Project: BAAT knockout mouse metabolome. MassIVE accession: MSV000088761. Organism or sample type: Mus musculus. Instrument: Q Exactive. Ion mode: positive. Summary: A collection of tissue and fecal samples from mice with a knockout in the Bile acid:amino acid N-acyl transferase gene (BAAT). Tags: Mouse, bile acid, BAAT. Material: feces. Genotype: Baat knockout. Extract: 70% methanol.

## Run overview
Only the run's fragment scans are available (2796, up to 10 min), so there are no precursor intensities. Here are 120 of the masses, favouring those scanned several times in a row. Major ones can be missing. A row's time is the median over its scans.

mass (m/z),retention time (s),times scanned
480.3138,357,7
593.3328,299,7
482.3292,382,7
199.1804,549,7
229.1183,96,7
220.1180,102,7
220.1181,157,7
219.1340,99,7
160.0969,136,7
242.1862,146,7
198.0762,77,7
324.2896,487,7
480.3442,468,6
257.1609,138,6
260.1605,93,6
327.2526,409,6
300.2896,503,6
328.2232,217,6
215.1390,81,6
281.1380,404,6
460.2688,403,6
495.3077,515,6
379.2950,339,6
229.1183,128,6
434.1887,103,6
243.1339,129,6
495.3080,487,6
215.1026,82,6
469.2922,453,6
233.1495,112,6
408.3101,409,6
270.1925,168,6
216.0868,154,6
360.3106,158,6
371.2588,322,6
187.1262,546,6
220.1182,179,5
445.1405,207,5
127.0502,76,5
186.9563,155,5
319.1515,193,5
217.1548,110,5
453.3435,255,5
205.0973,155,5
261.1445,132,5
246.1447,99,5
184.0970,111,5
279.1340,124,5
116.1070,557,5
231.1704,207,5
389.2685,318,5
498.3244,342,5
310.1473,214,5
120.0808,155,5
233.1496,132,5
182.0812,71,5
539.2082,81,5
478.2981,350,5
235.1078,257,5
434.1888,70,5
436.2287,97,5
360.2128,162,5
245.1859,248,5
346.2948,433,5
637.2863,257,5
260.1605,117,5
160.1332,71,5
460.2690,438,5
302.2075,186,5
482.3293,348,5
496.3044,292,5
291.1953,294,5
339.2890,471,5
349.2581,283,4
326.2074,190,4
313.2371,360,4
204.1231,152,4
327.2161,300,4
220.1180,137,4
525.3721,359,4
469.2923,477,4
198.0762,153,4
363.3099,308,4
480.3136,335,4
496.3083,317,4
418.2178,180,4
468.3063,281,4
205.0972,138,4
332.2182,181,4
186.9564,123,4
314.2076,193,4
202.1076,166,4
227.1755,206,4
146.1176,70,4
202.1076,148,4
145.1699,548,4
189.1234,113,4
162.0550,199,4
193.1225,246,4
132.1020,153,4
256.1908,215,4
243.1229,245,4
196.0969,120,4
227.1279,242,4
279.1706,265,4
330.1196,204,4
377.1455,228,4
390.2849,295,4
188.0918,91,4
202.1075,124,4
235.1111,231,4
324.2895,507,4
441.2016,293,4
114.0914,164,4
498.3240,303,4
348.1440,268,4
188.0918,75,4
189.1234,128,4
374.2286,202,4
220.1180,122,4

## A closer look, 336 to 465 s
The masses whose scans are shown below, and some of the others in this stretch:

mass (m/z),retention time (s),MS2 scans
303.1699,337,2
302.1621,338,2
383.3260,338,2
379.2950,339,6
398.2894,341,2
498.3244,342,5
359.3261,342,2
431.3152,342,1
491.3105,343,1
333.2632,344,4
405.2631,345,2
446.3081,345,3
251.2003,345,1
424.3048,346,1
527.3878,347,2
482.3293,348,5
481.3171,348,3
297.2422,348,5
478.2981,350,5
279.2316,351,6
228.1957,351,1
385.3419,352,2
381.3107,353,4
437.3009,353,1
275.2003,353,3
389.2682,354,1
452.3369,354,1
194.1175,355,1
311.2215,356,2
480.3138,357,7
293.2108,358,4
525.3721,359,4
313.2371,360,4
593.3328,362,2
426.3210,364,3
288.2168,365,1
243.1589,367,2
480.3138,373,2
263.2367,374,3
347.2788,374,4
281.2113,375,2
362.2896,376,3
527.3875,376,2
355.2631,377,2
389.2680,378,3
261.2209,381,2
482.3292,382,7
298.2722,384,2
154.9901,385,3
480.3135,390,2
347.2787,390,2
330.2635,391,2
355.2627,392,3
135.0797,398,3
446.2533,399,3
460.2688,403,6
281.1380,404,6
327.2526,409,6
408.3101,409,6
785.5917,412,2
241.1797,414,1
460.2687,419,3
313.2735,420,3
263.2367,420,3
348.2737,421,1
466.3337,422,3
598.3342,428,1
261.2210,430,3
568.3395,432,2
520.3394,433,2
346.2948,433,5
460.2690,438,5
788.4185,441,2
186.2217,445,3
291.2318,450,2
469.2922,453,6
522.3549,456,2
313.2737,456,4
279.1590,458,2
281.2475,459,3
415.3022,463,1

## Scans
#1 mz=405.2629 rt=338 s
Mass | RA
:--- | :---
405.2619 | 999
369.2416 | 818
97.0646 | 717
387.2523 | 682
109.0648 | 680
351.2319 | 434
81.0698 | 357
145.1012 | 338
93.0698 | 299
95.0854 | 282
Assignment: C24H37O5+; most likely C24H36O5 as [M+H]+. No structure assigned. Class: Steroids and steroid derivatives.
Candidates for C24H36O5 [M+H]+, with the chance of each:
- CC(C(O)CC(=O)O)C1CCC2C3CCC4=CC(=O)CCC4(C)C3CC(O)C12C (in silico), p=0.10
- CC(CC(O)(O)C(=O)O)C1CCC2C3CCC4=CC(=O)CCC4(C)C3CCC12C, p=0.07
- CC1CC2C3CC=C4CC(O)CCC4(C)C3CCC2(C)C1C(=O)C(O)CC(=O)O, p=0.06
- other, p=0.77
Annotated peaks:
- 81.0698: C6H9+
- 93.0698: C7H9+
- 95.0854: C7H11+
- 97.0646: C6H9O+
- 109.0648: C7H9O+
- 145.1012: C11H13+
- 351.2319: C24H31O2+ loss of 3 H2O
- 369.2416: C24H33O3+ loss of 2 H2O
- 387.2523: C24H35O4+ loss of H2O
- 405.2619: precursor

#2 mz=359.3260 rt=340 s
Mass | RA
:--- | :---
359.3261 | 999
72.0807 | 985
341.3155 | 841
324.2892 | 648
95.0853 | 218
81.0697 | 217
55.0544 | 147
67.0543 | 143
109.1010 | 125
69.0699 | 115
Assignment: C20H43N2O3+; most likely C20H42N2O3 as [M+H]+. No structure assigned.
Candidates for C20H42N2O3 [M+H]+, with the chance of each:
- NCCCCNC(=O)CCCCCCCCC(O)CCCCCCO (in silico), p=0.09
- NCCCCNC(=O)CCCCCCCC(O)CCCCCCCO (in silico), p=0.07
- other, p=0.84
Annotated peaks:
- 55.0544: C4H7+
- 67.0543: C5H7+
- 69.0699: C5H9+
- 72.0807: C4H10N+
- 81.0697: C6H9+
- 95.0853: C7H11+
- 109.1010: C8H13+
- 324.2892: C20H38NO2+ loss of H2O + NH3
- 341.3155: C20H41N2O2+ loss of H2O
- 359.3261: precursor

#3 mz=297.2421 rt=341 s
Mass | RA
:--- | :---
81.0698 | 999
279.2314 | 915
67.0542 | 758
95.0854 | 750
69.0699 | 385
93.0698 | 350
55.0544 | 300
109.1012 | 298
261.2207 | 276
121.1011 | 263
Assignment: Ion formula C18H33O3+; adduct and structure open.
Annotated peaks:
- 55.0544: C4H7+
- 67.0542: C5H7+
- 69.0699: C5H9+
- 81.0698: C6H9+
- 93.0698: C7H9+
- 95.0854: C7H11+
- 109.1012: C8H13+
- 121.1011: C9H13+
- 261.2207: C18H29O+ loss of 2 H2O
- 279.2314: C18H31O2+ loss of H2O

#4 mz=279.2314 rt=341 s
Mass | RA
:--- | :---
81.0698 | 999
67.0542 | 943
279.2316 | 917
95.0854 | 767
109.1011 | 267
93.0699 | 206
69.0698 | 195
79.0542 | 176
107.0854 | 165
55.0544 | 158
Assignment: Ion formula C18H31O2+; adduct and structure open. Class: Fatty Acyls.
Annotated peaks:
- 55.0544: C4H7+
- 67.0542: C5H7+
- 69.0698: C5H9+
- 79.0542: C6H7+
- 81.0698: C6H9+
- 93.0699: C7H9+
- 95.0854: C7H11+
- 107.0854: C8H11+
- 109.1011: C8H13+
- 279.2316: precursor

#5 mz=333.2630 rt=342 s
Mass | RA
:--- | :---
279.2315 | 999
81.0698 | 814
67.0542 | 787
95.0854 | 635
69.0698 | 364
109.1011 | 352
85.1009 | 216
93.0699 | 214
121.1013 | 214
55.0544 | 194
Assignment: C18H37O5+; most likely C18H36O5 as [M+H]+. No structure assigned. Class: Fatty Acyls.
Candidates for C18H36O5 [M+H]+, with the chance of each:
- CCCCCC(O)C(O)CC(O)CCCCCCCCC(=O)O (in silico), p=0.05
- 9,10,13-trihydroxystearic acid, CCCCCC(O)CCC(O)C(O)CCCCCCCC(=O)O, p=0.04
- 9,12,13-trihydroxyoctadecanoic acid, CCCCCC(O)C(O)CCC(O)CCCCCCCC(=O)O (in silico), p=0.03
- other, p=0.88
Annotated peaks:
- 55.0544: C4H7+
- 67.0542: C5H7+
- 69.0698: C5H9+
- 81.0698: C6H9+
- 85.1009: C6H13+
- 93.0699: C7H9+
- 95.0854: C7H11+
- 109.1011: C8H13+
- 121.1013: C9H13+
- 279.2315: C18H31O2+ loss of 3 H2O

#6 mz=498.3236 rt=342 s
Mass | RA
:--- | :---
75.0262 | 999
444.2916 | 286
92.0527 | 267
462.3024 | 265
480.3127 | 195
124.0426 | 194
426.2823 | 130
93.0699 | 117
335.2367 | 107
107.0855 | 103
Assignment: C27H48NO5S+; most likely C27H47NO5S as [M+H]+. No structure assigned. Class: Steroids and steroid derivatives.
Candidates for C27H47NO5S [M+H]+, with the chance of each:
- CSCCNC(=O)CCC(C)C1CCC2C3C(O)C(O)C4CC(O)CCC4(C)C3CC(O)C12C (in silico), p=0.12
- CSCCNC(=O)CCC(C)C1CCC2C3C(O)CC4(O)CC(O)CCC4(C)C3CC(O)C12C (in silico), p=0.04
- other, p=0.84
Annotated peaks:
- 75.0262: C3H7S+
- 92.0527: C3H10NS+
- 93.0699: C7H9+
- 107.0855: C8H11+
- 124.0426: C3H10NO2S+
- 335.2367: C24H31O+
- 426.2823: C27H40NOS+
- 444.2916: C27H42NO2S+ loss of 3 H2O
- 462.3024: C27H44NO3S+ loss of 2 H2O
- 480.3127: C27H46NO4S+ loss of H2O

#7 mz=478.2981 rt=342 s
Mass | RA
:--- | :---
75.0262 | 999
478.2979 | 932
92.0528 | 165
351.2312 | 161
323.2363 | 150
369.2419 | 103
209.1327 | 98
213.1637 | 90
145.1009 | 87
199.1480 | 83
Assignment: Level 3: related to the [M+H]+ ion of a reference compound, CSCCNC1CCC2(C)C(C1)CC(O)C1C2CC(O)C2(C)C(C(C)CCC(=O)O)CCC12, with -H4 (-4.0313 Da). Formula C27H43NO4S, [M+H]+. Likely change: four fewer hydrogens (two more double bonds or rings). The link is tentative.
Annotated peaks:
- 75.0262: C3H7S+
- 92.0528: C3H10NS+
- 145.1009: C11H13+
- 199.1480: C15H19+
- 209.1327: C16H17+
- 213.1637: C16H21+
- 351.2312: C24H31O2+
- 478.2979: precursor

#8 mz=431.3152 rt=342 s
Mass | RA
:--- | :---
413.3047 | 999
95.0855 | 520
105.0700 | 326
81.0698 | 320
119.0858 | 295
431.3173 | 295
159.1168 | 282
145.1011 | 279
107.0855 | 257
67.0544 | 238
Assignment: Ion formula C27H43O4+; adduct and structure open. Class: Steroids and steroid derivatives.
Annotated peaks:
- 67.0544: C5H7+
- 81.0698: C6H9+
- 95.0855: C7H11+
- 105.0700: C8H9+
- 107.0855: C8H11+
- 119.0858: C9H11+
- 145.1011: C11H13+
- 159.1168: C12H15+
- 413.3047: C27H41O3+ loss of H2O
- 431.3173: precursor

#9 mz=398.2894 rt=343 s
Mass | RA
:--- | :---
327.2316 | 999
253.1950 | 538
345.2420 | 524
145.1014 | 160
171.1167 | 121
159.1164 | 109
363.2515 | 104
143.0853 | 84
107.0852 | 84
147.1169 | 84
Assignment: Ion formula C22H40NO5+; adduct and structure open. Class: Steroids and steroid derivatives.
Annotated peaks:
- 107.0852: C8H11+
- 143.0853: C11H11+
- 145.1014: C11H13+
- 147.1169: C11H15+
- 159.1164: C12H15+
- 171.1167: C13H15+
- 253.1950: C19H25+
- 327.2316: C22H31O2+
- 345.2420: C22H33O3+ loss of 2 H2O + NH3
- 363.2515: C22H35O4+ loss of H2O + NH3

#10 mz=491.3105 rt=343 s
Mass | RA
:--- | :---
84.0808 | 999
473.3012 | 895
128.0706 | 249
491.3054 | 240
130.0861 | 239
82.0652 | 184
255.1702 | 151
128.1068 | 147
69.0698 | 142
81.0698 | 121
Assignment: Ion formula C27H43N2O6+; adduct and structure open.
Annotated peaks:
- 69.0698: C5H9+
- 81.0698: C6H9+
- 82.0652: C5H8N+
- 84.0808: C5H10N+
- 128.0706: C6H10NO2+
- 128.1068: C7H14NO+
- 130.0861: C6H12NO2+
- 255.1702: C13H23N2O3+
- 473.3012: C27H41N2O5+ loss of H2O
- 491.3054: precursor

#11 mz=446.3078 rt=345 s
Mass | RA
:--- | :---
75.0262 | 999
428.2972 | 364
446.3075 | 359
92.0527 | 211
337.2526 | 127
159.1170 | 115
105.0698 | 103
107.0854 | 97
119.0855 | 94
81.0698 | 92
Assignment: Ion formula probably C27H44NO2S+.
Annotated peaks:
- 75.0262: C3H7S+
- 81.0698: C6H9+
- 92.0527: C3H10NS+
- 105.0698: C8H9+
- 107.0854: C8H11+
- 119.0855: C9H11+
- 159.1170: C12H15+
- 337.2526: C24H33O+
- 428.2972: C27H42NOS+ loss of H2O
- 446.3075: precursor

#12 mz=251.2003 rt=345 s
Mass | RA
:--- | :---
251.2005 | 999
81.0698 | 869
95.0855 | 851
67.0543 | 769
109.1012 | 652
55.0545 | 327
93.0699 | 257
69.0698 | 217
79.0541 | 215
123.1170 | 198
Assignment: Ion formula C16H27O2+; adduct and structure open. Class: Fatty Acyls.
Annotated peaks:
- 55.0545: C4H7+
- 67.0543: C5H7+
- 69.0698: C5H9+
- 79.0541: C6H7+
- 81.0698: C6H9+
- 93.0699: C7H9+
- 95.0855: C7H11+
- 109.1012: C8H13+
- 123.1170: C9H15+
- 251.2005: precursor

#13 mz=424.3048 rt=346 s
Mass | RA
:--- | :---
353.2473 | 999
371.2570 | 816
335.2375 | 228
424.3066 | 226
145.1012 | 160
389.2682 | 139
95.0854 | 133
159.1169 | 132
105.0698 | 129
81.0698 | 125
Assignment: Tentative: 3-Dehydrocholic acid (C24H38O5, [M+NH4]+), CC(CCC(=O)O)C1CCC2C3C(O)CC4CC(=O)CCC4(C)C3CC(O)C12C, or a close isomer. Compound class: Lipids and lipid-like molecules > Steroids and steroid derivatives.
Annotated peaks:
- 81.0698: C6H9+
- 95.0854: C7H11+
- 105.0698: C8H9+
- 145.1012: C11H13+
- 159.1169: C12H15+
- 335.2375: C24H31O+
- 353.2473: C24H33O2+
- 371.2570: C24H35O3+ loss of 2 H2O + NH3
- 424.3066: precursor

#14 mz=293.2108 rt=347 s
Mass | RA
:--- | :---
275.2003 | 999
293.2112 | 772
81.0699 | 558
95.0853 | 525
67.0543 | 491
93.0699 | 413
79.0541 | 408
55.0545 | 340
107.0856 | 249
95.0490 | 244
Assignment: Ion formula C18H29O3+; adduct and structure open. Class: Fatty Acyls. Possibly formed in the source.
Annotated peaks:
- 55.0545: C4H7+
- 67.0543: C5H7+
- 79.0541: C6H7+
- 81.0699: C6H9+
- 93.0699: C7H9+
- 95.0490: C6H7O+
- 95.0853: C7H11+
- 107.0856: C8H11+
- 275.2003: C18H27O2+ loss of H2O
- 293.2112: precursor

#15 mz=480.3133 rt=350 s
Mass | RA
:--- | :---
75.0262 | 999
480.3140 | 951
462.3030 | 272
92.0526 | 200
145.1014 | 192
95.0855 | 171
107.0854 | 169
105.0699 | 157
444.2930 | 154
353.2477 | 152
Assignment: Level 3: related to the [M+H]+ ion of a known compound, CSCCNC1CCC2(C)C(C1)CC(O)C1C2CC(O)C2(C)C(C(C)CCC(=O)O)CCC12, with -H2 (-2.0157 Da). So [M+H]+ of C27H45NO4S. Suggests two fewer hydrogens (one more ring or double bond). The scaffold is a hypothesis.
Annotated peaks:
- 75.0262: C3H7S+
- 92.0526: C3H10NS+
- 95.0855: C7H11+
- 105.0699: C8H9+
- 107.0854: C8H11+
- 145.1014: C11H13+
- 353.2477: C24H33O2+
- 444.2930: C27H42NO2S+ loss of 2 H2O
- 462.3030: C27H44NO3S+ loss of H2O
- 480.3140: precursor

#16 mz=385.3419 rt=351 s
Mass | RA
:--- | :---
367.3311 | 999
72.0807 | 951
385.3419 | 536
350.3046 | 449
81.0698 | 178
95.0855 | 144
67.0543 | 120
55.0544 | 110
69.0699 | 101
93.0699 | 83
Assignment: C22H45N2O3+; most likely C22H44N2O3 as [M+H]+. No structure assigned. Class: Fatty Acyls.
Annotated peaks:
- 55.0544: C4H7+
- 67.0543: C5H7+
- 69.0699: C5H9+
- 72.0807: C4H10N+
- 81.0698: C6H9+
- 93.0699: C7H9+
- 95.0855: C7H11+
- 350.3046: C22H40NO2+ loss of H2O + NH3
- 367.3311: C22H43N2O2+ loss of H2O
- 385.3419: precursor

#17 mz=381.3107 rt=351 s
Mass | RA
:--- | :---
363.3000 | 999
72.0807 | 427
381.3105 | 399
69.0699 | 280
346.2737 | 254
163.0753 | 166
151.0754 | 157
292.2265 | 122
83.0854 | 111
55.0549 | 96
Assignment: Ion formula probably C22H41N2O3+.
Annotated peaks:
- 55.0549: C4H7+
- 69.0699: C5H9+
- 72.0807: C4H10N+
- 83.0854: C6H11+
- 151.0754: C9H11O2+
- 163.0753: C10H11O2+
- 292.2265: C18H30NO2+ loss of C4H11NO
- 346.2737: C22H36NO2+ loss of H2O + NH3
- 363.3000: C22H39N2O2+ loss of H2O
- 381.3105: precursor

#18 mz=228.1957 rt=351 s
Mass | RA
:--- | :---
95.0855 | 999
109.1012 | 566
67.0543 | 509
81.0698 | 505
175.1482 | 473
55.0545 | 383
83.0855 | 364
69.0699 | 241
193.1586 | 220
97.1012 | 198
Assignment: Ion formula C13H26NO2+; adduct and structure open.
Annotated peaks:
- 55.0545: C4H7+
- 67.0543: C5H7+
- 69.0699: C5H9+
- 81.0698: C6H9+
- 83.0855: C6H11+
- 95.0855: C7H11+
- 97.1012: C7H13+
- 109.1012: C8H13+
- 175.1482: C13H19+ loss of 2 H2O + NH3
- 193.1586: C13H21O+ loss of H2O + NH3

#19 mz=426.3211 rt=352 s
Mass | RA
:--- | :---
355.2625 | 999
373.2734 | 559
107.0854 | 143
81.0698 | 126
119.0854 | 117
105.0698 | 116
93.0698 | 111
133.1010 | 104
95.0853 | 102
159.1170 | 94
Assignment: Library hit: cholic acid; C24H40O5; [M+NH4]+; CC(CCC(=O)O)C1CCC2C3C(O)CC4CC(O)CCC4(C)C3CC(O)C12C. Class: Lipids and lipid-like molecules / Steroids and steroid derivatives.
Annotated peaks:
- 81.0698: C6H9+
- 93.0698: C7H9+
- 95.0853: C7H11+
- 105.0698: C8H9+
- 107.0854: C8H11+
- 119.0854: C9H11+
- 133.1010: C10H13+
- 159.1170: C12H15+
- 355.2625: C24H35O2+
- 373.2734: C24H37O3+ loss of 2 H2O + NH3

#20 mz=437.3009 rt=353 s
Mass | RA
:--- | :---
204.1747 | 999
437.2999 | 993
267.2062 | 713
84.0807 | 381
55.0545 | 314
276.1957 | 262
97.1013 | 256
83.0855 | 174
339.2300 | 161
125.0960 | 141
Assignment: C24H41N2O5+; most likely C24H40N2O5 as [M+H]+. No structure assigned.
Annotated peaks:
- 55.0545: C4H7+
- 83.0855: C6H11+
- 84.0807: C5H10N+
- 97.1013: C7H13+
- 125.0960: C8H13O+
- 204.1747: C14H22N+
- 267.2062: C15H27N2O2+
- 276.1957: C17H26NO2+
- 437.2999: precursor

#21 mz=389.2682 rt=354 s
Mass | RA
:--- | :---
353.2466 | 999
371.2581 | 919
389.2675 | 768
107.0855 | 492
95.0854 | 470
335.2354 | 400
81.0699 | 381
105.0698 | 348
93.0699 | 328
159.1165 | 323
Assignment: Ion formula C24H37O4+; adduct and structure open. Class: Steroids and steroid derivatives.
Annotated peaks:
- 81.0699: C6H9+
- 93.0699: C7H9+
- 95.0854: C7H11+
- 105.0698: C8H9+
- 107.0855: C8H11+
- 159.1165: C12H15+
- 353.2466: C24H33O2+ loss of 2 H2O
- 371.2581: C24H35O3+ loss of H2O
- 389.2675: precursor

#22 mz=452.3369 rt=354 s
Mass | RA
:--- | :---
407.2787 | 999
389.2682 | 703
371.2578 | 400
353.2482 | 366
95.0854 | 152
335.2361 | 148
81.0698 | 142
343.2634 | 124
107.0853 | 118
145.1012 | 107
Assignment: Ion formula probably C26H46NO5+. Class: Steroids and steroid derivatives.
Annotated peaks:
- 81.0698: C6H9+
- 95.0854: C7H11+
- 107.0853: C8H11+
- 145.1012: C11H13+
- 335.2361: C24H31O+
- 343.2634: C23H35O2+
- 353.2482: C24H33O2+
- 371.2578: C24H35O3+
- 389.2682: C24H37O4+
- 407.2787: C24H39O5+ loss of C2H7N

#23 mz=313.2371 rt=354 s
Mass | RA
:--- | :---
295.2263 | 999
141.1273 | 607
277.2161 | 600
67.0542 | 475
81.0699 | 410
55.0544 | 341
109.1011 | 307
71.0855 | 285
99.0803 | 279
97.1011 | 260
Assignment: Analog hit: FA 18:2;O | [M+H]+ | delta +15.9949 | +O. Likely C18H32O4, observed as [M+H]+. Most simply an extra oxygen (hydroxylated or oxidized form), position undetermined. The link is tentative.
Annotated peaks:
- 55.0544: C4H7+
- 67.0542: C5H7+
- 71.0855: C5H11+
- 81.0699: C6H9+
- 97.1011: C7H13+
- 99.0803: C6H11O+
- 109.1011: C8H13+
- 277.2161: C18H29O2+ loss of 2 H2O
- 295.2263: C18H31O3+ loss of H2O

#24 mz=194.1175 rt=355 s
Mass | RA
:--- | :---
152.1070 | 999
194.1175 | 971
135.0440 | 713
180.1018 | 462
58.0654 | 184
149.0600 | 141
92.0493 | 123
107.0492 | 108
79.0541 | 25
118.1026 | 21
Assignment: Ion formula probably C11H16NO2+.
Annotated peaks:
- 58.0654: C3H8N+
- 92.0493: C6H6N+
- 107.0492: C7H7O+ loss of C4H9NO
- 135.0440: C8H7O2+ loss of C3H9N
- 149.0600: C9H9O2+ loss of C2H7N
- 152.1070: C9H14NO+ loss of C2H2O
- 180.1018: C10H14NO2+ loss of CH2
- 194.1175: precursor

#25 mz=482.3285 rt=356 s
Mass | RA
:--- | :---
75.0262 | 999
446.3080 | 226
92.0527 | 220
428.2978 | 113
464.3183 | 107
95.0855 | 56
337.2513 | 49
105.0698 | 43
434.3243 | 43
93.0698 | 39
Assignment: C27H48NO4S+; most likely C27H47NO4S as [M+H]+. No structure assigned. Class: Steroids and steroid derivatives.
Candidates for C27H47NO4S [M+H]+, with the chance of each:
- CSCCNC(=O)CCC(C)C1CCC2C3C(O)CC4CC(O)CCC4(C)C3CC(O)C12C, p=0.45
- CSCCNC(=O)CCC(C)C1CCC2C3C(O)C(O)C4CC(O)CCC4(C)C3CCC12C, p=0.14
- CSCCNC(=O)CCC(C)C1C(O)CC2C3C(O)CC4CC(O)CCC4(C)C3CCC21C (in silico), p=0.03
- other, p=0.38
Annotated peaks:
- 75.0262: C3H7S+
- 92.0527: C3H10NS+
- 95.0855: C7H11+
- 105.0698: C8H9+
- 337.2513: C24H33O+
- 428.2978: C27H42NOS+ loss of 3 H2O
- 446.3080: C27H44NO2S+ loss of 2 H2O
- 464.3183: C27H46NO3S+ loss of H2O

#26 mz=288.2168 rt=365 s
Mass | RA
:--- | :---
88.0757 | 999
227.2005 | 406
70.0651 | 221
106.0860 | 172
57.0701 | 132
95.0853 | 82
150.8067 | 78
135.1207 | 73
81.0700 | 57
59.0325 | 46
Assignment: Ion formula probably C15H30NO4+.
Annotated peaks:
- 57.0701: C4H9+
- 70.0651: C4H8N+
- 81.0700: C6H9+
- 88.0757: C4H10NO+
- 95.0853: C7H11+
- 106.0860: C4H12NO2+
- 227.2005: C14H27O2+ loss of CH3NO2

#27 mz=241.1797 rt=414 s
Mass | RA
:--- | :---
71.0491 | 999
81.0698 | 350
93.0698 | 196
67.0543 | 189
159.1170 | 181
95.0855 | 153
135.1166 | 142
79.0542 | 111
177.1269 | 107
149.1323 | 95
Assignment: Ion formula C14H25O3+; adduct and structure open.
Annotated peaks:
- 67.0543: C5H7+
- 71.0491: C4H7O+
- 79.0542: C6H7+
- 81.0698: C6H9+
- 93.0698: C7H9+
- 95.0855: C7H11+
- 135.1166: C10H15+
- 149.1323: C11H17+ loss of C3H8O3
- 159.1170: C12H15+
- 177.1269: C12H17O+

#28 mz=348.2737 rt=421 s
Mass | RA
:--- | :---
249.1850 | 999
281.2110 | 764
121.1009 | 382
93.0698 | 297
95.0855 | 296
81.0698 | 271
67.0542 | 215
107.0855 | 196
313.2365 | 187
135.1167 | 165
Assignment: C18H38NO5+; most likely C18H34O5 as [M+NH4]+. No structure assigned. Class: Fatty Acyls.
Candidates for C18H34O5 [M+NH4]+, with the chance of each:
- COC(=O)CCCCCCCC(O)CCCCCCC(=O)OC (in silico), p=0.11
- COC(=O)CCCCCCCCC(O)CCCCCC(=O)OC (in silico), p=0.03
- other, p=0.86
Annotated peaks:
- 67.0542: C5H7+
- 81.0698: C6H9+
- 93.0698: C7H9+
- 95.0855: C7H11+
- 107.0855: C8H11+
- 121.1009: C9H13+
- 135.1167: C10H15+
- 249.1850: C16H25O2+
- 281.2110: C17H29O3+
- 313.2365: C18H33O4+ loss of H2O + NH3

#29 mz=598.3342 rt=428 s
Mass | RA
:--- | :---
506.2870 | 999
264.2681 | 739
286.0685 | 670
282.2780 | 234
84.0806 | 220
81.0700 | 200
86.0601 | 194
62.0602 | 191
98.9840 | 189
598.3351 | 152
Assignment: Tentative formulas, best first: C25H54NNaO11P+ 0.42; C27H53NO11P+ 0.38; C32H49NNaO8+ 0.16. By mass alone: 86.0601 C4H8NO+, 84.0806 C5H10N+, 81.0700 C6H9+, 62.0602 C2H8NO+. Often a marker: 84.0806 (lysine or pipecolate immonium); isomers are possible.

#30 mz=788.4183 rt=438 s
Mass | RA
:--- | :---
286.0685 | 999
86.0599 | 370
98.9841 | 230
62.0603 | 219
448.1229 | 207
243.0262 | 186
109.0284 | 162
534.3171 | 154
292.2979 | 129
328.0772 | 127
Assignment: By mass alone: 109.0284 C6H5O2+, 86.0599 C4H8NO+, 62.0603 C2H8NO+.

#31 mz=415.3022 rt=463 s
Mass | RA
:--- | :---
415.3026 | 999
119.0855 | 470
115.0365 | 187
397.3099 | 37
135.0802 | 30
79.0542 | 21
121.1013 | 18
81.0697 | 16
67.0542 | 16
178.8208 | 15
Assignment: By mass alone: 135.0802 C9H11O+, 119.0855 C9H11+.

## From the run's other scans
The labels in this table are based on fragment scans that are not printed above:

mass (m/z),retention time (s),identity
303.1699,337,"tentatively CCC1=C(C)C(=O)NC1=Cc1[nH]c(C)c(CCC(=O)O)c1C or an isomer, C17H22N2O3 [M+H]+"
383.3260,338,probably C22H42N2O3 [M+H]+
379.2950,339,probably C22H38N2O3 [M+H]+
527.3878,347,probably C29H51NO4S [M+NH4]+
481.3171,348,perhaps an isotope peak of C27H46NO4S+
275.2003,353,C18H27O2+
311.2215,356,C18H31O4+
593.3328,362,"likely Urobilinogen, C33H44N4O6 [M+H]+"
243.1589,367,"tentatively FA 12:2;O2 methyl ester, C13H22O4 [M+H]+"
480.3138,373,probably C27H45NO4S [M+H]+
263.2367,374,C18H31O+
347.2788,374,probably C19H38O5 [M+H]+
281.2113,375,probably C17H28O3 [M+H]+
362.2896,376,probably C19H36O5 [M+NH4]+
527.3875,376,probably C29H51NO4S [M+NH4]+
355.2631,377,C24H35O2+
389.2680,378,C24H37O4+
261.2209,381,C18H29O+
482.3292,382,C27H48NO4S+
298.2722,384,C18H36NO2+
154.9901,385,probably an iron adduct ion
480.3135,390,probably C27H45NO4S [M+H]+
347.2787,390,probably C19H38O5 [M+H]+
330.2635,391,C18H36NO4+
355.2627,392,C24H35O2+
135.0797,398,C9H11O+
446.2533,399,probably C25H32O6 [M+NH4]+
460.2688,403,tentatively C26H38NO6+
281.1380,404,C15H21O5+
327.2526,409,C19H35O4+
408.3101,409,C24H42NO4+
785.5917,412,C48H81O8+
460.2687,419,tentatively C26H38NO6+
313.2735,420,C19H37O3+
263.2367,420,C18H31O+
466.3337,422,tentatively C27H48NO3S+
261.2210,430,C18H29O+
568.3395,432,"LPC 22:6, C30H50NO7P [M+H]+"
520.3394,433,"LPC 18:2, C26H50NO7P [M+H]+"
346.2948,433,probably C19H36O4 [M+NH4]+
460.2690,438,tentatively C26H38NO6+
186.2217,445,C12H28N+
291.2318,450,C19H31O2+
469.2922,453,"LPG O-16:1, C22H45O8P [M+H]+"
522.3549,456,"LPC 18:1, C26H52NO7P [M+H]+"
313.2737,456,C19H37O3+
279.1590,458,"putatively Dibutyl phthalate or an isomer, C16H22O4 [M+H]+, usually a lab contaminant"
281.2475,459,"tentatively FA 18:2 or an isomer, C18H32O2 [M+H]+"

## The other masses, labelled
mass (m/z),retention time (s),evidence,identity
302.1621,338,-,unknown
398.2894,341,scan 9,C22H40NO5+
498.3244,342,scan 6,probably C27H47NO5S [M+H]+
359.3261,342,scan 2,probably C20H42N2O3 [M+H]+
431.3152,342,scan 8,C27H43O4+
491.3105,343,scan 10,C27H43N2O6+
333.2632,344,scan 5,probably C18H36O5 [M+H]+
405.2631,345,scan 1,probably C24H36O5 [M+H]+
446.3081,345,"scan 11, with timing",probably [M+H-2H2O]+ of the molecule that gives 482.3293 (C27H47NO4S)
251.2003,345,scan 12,C16H27O2+
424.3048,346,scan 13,"tentatively 3-Dehydrocholic acid or an isomer, C24H38O5 [M+NH4]+"
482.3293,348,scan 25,probably C27H47NO4S [M+H]+
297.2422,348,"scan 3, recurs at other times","C18H33O3+ (perhaps background, or a peak's tail)"
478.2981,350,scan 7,probably C27H43NO4S [M+H]+
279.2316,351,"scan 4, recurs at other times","C18H31O2+ (perhaps background, or a peak's tail)"
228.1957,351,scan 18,C13H26NO2+
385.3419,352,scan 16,probably C22H44N2O3 [M+H]+
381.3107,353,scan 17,tentatively C22H41N2O3+
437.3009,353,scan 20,probably C24H40N2O5 [M+H]+
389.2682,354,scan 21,C24H37O4+
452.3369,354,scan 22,tentatively C26H46NO5+
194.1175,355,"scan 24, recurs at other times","tentatively C11H16NO2+ (perhaps background, or a peak's tail)"
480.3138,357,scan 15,probably C27H45NO4S [M+H]+
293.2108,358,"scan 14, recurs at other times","C18H29O3+ (perhaps background, or a peak's tail)"
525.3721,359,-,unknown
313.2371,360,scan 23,probably C18H32O4 [M+H]+
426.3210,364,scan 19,"putatively cholic acid, C24H40O5 [M+NH4]+"
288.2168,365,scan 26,tentatively C15H30NO4+
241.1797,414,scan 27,C14H25O3+
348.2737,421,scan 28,probably C18H34O5 [M+NH4]+
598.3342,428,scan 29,unknown
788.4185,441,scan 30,unknown
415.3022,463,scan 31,unknown

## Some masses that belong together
- At 348 s, 2 masses probably come from one molecule, C27H47NO4S: 482.3293 [M+H]+ and 446.3081 [M+H-2H2O]+.